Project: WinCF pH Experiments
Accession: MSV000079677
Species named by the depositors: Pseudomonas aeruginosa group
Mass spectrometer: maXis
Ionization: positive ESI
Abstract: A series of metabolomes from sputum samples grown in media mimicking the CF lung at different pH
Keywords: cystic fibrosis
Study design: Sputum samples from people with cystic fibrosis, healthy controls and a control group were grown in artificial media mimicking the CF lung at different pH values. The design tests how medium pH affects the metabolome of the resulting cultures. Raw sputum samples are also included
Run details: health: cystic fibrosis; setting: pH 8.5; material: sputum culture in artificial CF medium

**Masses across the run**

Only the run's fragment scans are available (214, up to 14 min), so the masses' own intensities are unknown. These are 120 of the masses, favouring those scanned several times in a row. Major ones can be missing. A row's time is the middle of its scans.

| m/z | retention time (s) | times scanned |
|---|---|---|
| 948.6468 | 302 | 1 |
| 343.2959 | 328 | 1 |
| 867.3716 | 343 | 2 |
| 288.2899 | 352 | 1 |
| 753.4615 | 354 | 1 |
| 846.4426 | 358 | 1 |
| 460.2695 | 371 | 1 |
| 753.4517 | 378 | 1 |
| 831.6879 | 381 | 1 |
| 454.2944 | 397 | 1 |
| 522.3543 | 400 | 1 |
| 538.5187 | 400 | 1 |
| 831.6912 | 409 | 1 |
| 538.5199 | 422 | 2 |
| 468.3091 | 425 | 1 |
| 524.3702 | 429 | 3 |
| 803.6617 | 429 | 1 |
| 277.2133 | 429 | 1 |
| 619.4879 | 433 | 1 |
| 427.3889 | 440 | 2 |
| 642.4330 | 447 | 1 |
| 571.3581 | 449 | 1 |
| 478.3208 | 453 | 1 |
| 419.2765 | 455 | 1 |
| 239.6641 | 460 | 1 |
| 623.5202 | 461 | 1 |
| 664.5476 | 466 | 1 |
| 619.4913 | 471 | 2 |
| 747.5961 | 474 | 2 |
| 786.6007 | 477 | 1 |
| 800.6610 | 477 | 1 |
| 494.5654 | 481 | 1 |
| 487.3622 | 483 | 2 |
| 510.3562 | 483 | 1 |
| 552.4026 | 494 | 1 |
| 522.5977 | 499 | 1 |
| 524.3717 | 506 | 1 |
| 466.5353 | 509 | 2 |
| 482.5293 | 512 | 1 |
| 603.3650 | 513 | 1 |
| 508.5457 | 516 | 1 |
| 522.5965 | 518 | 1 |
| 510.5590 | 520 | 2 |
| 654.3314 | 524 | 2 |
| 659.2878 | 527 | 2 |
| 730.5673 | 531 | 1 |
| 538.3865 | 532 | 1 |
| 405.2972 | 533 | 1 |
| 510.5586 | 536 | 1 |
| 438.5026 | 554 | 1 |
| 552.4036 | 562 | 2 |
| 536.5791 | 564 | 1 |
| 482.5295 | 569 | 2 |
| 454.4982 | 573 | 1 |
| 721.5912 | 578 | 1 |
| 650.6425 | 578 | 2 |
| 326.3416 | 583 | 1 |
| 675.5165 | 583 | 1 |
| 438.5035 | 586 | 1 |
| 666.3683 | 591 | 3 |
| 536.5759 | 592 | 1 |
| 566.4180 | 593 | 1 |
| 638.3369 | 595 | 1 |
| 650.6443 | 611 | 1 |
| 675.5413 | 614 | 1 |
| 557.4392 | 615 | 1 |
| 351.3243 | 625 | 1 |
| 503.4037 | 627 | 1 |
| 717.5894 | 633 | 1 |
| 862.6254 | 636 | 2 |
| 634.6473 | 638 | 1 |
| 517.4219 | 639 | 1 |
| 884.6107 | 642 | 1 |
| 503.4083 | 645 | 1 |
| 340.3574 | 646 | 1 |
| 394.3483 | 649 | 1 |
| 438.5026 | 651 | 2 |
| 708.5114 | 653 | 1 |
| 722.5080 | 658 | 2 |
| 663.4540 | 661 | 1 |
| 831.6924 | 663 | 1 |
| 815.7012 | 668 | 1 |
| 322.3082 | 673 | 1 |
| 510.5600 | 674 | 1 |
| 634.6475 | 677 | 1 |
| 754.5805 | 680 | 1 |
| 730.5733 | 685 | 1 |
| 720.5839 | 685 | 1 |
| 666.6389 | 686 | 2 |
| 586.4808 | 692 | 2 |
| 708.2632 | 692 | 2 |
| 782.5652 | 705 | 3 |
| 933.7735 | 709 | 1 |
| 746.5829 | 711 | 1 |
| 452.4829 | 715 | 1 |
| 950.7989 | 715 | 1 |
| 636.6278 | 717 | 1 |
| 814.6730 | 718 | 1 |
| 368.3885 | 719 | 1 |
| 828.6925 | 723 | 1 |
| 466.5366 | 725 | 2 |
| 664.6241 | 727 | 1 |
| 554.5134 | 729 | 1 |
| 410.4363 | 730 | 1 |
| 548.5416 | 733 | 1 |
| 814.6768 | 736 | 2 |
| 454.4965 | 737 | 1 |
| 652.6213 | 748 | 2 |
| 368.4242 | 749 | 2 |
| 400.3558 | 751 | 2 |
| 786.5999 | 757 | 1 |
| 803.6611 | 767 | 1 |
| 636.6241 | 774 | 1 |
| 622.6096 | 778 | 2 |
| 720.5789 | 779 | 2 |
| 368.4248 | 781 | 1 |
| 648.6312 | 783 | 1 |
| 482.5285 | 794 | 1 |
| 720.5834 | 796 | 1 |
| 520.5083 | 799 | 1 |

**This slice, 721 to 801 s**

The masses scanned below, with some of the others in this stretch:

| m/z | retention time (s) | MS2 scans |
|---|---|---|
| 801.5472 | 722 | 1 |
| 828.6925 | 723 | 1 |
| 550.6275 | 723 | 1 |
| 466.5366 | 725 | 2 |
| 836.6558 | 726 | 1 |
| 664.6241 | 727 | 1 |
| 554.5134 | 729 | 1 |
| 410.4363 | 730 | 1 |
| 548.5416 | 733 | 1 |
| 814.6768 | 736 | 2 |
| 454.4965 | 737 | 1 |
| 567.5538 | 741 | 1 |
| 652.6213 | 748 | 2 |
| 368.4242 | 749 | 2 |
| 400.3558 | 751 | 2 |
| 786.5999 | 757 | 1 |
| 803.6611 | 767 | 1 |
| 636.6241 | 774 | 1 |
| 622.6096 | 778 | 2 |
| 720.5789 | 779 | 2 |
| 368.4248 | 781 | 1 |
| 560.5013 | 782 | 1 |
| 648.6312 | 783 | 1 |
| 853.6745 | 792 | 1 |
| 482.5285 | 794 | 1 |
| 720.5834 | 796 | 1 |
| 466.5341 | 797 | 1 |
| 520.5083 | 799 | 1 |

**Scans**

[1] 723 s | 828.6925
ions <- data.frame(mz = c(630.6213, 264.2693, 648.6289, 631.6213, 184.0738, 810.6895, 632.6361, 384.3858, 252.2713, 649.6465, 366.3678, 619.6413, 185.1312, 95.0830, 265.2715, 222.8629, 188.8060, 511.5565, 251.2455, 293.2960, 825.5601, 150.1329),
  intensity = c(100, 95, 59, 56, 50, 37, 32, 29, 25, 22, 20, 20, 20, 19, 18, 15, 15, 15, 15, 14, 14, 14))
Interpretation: Precursor loses C6H12O6 to 648.6289. Formula: undetermined. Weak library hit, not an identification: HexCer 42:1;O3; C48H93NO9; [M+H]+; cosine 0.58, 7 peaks.

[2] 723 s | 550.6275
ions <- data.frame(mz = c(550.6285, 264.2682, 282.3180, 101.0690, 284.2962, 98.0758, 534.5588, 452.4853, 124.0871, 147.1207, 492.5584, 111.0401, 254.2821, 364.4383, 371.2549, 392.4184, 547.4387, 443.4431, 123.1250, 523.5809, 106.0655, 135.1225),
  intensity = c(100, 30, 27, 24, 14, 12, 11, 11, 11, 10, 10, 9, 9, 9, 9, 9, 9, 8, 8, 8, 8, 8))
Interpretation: Ion formula probably C38H80N+.

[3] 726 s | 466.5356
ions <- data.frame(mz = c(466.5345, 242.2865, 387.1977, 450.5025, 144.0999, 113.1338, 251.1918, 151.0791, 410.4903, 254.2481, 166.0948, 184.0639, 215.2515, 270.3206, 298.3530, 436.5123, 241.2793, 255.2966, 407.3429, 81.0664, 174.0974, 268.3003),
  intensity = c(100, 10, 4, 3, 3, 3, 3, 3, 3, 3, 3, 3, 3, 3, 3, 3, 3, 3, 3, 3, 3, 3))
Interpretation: Ion formula probably C32H68N+.

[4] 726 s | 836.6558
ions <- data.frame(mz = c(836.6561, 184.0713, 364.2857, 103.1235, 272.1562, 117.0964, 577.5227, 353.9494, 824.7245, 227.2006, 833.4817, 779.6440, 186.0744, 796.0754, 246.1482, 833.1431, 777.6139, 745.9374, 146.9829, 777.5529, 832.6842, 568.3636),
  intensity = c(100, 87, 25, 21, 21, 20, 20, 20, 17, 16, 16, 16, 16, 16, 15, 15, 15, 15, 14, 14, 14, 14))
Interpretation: Ion formula probably C49H91NO7P+. This scan alone may not settle the call.

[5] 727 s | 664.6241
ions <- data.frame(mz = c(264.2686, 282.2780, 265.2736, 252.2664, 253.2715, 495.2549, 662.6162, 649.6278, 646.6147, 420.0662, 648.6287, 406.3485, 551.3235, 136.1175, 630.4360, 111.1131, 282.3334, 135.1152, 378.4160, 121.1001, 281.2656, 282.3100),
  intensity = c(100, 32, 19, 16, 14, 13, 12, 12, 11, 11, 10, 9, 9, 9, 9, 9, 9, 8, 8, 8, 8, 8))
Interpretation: Likely the lipid Cer 42:2;O3 (C42H81NO4, [M+H]+). Confidence 0.74.
Assigned peaks: 121.1001 C9H13+; 264.2686 C18H34N+; 282.2780 C18H36NO+; 646.6147 C42H80NO3+ loss of H2O

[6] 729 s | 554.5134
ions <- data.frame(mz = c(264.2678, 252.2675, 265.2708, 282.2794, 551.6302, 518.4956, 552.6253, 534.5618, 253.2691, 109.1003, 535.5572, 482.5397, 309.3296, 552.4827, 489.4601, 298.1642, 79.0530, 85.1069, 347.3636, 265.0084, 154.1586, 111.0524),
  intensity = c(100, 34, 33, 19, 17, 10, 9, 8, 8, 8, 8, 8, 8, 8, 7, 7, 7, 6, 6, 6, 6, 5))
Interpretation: Likely the lipid Cer 34:1;O3 (C34H67NO4, [M+H]+). Confidence 0.74.
Assigned peaks: 109.1003 C8H13+; 154.1586 C10H20N+; 252.2675 C17H34N+; 264.2678 C18H34N+; 282.2794 C18H36NO+; 518.4956 C34H64NO2+ loss of 2 H2O

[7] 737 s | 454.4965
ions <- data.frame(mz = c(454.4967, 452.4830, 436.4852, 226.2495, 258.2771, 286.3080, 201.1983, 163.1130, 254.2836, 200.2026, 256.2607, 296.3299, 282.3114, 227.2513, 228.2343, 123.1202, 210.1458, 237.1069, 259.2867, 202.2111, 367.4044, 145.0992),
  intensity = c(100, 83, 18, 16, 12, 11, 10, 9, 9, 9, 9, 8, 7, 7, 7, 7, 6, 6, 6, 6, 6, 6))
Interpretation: Ion formula probably C30H64NO+. This scan alone may not settle the call.

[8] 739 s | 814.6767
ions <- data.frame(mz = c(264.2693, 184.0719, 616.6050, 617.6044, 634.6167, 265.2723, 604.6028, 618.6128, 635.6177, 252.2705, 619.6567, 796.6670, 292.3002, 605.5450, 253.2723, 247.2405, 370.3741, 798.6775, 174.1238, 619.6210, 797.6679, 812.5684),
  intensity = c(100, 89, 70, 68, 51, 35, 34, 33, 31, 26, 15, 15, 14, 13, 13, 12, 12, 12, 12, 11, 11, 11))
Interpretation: Precursor loses H2O to 796.6670. Formula: undetermined. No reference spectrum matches.

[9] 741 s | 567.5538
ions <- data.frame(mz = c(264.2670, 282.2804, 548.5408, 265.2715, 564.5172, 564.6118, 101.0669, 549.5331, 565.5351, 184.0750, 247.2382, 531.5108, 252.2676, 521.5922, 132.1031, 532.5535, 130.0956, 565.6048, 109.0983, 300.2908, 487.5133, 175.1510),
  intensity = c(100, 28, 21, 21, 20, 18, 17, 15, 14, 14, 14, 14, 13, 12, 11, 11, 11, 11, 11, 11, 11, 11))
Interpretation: Ion formula probably C36H72NO3+. What was isolated is the M+1 isotope of that ion.

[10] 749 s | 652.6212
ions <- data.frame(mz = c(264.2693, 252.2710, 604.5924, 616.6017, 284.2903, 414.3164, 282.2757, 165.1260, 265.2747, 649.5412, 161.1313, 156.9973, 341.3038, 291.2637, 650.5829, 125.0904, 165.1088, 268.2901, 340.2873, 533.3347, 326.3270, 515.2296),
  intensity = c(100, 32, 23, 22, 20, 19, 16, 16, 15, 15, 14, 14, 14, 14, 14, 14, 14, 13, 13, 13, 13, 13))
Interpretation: Likely the lipid Cer 41:1;O3 (C41H81NO4, [M+H]+).

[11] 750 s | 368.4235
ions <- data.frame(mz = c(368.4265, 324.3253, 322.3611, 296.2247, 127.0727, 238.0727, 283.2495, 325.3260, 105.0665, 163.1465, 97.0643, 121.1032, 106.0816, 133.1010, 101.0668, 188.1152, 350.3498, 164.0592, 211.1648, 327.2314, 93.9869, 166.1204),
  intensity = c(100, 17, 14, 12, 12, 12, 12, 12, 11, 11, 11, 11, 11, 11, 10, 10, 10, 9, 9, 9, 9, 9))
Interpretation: Ion formula probably C25H54N+. This scan alone may not settle the call. Some main peaks are unassigned, so the spectrum may be mixed.

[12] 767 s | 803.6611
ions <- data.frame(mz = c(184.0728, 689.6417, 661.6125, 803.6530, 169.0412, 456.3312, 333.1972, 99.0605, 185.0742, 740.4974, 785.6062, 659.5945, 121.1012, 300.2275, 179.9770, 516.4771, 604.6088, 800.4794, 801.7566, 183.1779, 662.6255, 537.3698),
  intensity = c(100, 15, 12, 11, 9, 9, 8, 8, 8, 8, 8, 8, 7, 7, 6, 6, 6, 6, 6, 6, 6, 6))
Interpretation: Tentatively the lipid SM 40:1;O3 (C45H91N2O7P, [M+H]+). Confidence 0.56.
Assigned peaks: 121.1012 C9H13+

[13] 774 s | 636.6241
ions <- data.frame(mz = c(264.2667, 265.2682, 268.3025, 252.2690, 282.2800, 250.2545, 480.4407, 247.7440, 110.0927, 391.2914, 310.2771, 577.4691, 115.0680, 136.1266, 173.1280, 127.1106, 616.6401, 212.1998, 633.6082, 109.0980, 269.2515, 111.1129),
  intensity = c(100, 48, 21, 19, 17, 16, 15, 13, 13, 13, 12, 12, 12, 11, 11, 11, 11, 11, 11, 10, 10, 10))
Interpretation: The ion is C41H82NO3+. This scan alone may not settle the call.

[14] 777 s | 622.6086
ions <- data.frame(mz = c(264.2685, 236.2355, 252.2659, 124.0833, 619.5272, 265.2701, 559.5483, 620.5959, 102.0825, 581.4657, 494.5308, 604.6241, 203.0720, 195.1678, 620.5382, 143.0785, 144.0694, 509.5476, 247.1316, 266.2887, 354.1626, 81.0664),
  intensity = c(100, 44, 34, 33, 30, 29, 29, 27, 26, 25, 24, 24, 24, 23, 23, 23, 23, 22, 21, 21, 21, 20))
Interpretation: The ion is C40H80NO3+. This scan alone may not settle the call. Some main peaks are unassigned, so the spectrum may be mixed.

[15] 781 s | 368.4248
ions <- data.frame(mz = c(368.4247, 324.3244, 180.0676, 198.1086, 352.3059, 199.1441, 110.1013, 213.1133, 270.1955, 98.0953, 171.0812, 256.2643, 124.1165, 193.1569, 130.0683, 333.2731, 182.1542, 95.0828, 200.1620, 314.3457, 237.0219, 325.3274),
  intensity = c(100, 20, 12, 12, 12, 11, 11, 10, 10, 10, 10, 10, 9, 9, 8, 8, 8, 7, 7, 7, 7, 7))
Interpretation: Ion formula probably C25H54N+.

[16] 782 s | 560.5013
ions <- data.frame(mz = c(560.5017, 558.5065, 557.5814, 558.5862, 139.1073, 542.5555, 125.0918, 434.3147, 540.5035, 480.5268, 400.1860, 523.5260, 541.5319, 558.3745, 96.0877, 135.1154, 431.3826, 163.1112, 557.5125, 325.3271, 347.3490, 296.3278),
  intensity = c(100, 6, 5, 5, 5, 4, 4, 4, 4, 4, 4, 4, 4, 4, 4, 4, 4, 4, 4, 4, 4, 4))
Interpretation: Ion formula probably C34H67NNaO3+. Another ion of the same compound would help confirm this.

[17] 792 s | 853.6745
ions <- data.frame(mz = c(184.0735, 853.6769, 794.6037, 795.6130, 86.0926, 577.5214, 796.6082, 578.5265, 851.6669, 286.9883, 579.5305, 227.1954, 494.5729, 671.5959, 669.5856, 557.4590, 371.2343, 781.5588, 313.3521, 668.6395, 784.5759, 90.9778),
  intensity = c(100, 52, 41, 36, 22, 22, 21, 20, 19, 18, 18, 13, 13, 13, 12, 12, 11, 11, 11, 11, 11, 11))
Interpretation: Ion formula probably C49H94N2O7P+. This scan alone may not settle the call. Confidence 0.72.
Assigned peaks: 557.4590 C36H61O4+; 578.5265 C33H73NO4P+; 579.5305 C37H71O4+; 794.6037 C46H85NO7P+ loss of C3H9N; 795.6130 C46H86NO7P+•; 796.6082 C45H85N2O7P+•; 853.6769 C49H94N2O7P+ (precursor)

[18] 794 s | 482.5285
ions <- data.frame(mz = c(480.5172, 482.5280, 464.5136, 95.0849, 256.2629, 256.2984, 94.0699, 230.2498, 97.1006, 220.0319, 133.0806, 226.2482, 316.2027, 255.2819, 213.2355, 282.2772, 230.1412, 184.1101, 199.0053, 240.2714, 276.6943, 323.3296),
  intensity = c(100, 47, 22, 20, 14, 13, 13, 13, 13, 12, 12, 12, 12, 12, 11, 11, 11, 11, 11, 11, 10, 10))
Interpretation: Ion formula probably C32H68NO+. This scan alone may not settle the call.

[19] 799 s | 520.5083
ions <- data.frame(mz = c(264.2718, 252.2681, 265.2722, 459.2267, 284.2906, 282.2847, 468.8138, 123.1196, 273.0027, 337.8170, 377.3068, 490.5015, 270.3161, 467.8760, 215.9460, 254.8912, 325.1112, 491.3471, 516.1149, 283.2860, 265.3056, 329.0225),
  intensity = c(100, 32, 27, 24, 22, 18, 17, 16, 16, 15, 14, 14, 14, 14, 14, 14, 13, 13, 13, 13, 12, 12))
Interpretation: Ion formula probably C34H66NO2+. Some main peaks are unassigned, so the spectrum may be mixed.

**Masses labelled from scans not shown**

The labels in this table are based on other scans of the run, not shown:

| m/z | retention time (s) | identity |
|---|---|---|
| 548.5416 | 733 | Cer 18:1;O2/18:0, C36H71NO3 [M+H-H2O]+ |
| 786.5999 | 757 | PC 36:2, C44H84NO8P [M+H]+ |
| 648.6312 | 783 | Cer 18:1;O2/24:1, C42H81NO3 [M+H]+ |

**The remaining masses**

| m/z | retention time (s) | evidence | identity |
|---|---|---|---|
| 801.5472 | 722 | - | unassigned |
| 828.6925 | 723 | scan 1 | unassigned |
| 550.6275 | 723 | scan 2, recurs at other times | tentatively C38H80N+ (perhaps background, or a peak's tail) |
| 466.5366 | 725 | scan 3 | tentatively C32H68N+ |
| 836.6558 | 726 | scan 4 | tentatively C49H91NO7P+ |
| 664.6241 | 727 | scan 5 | likely Cer 42:2;O3, C42H81NO4 [M+H]+ |
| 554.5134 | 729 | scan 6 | likely Cer 34:1;O3, C34H67NO4 [M+H]+ |
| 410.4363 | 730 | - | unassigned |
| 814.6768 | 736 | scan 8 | unassigned |
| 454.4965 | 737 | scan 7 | tentatively C30H64NO+ |
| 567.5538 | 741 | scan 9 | perhaps an isotope peak of C36H72NO3+ |
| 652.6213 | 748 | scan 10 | likely Cer 41:1;O3, C41H81NO4 [M+H]+ |
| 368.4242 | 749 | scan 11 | tentatively C25H54N+ (the spectrum may be mixed) |
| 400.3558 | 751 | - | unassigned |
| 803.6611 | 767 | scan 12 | tentatively SM 40:1;O3, C45H91N2O7P [M+H]+ |
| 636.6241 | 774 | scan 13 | probably C41H82NO3+ |
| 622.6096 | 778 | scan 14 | probably C40H80NO3+ (the spectrum may be mixed) |
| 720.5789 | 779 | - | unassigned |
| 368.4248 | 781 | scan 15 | tentatively C25H54N+ |
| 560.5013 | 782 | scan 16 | tentatively C34H67NNaO3+ |
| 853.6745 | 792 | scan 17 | tentatively C49H94N2O7P+ |
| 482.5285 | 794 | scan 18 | tentatively C32H68NO+ |
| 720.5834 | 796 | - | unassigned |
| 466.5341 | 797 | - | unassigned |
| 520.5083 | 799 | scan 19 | tentatively C34H66NO2+ (the spectrum may be mixed) |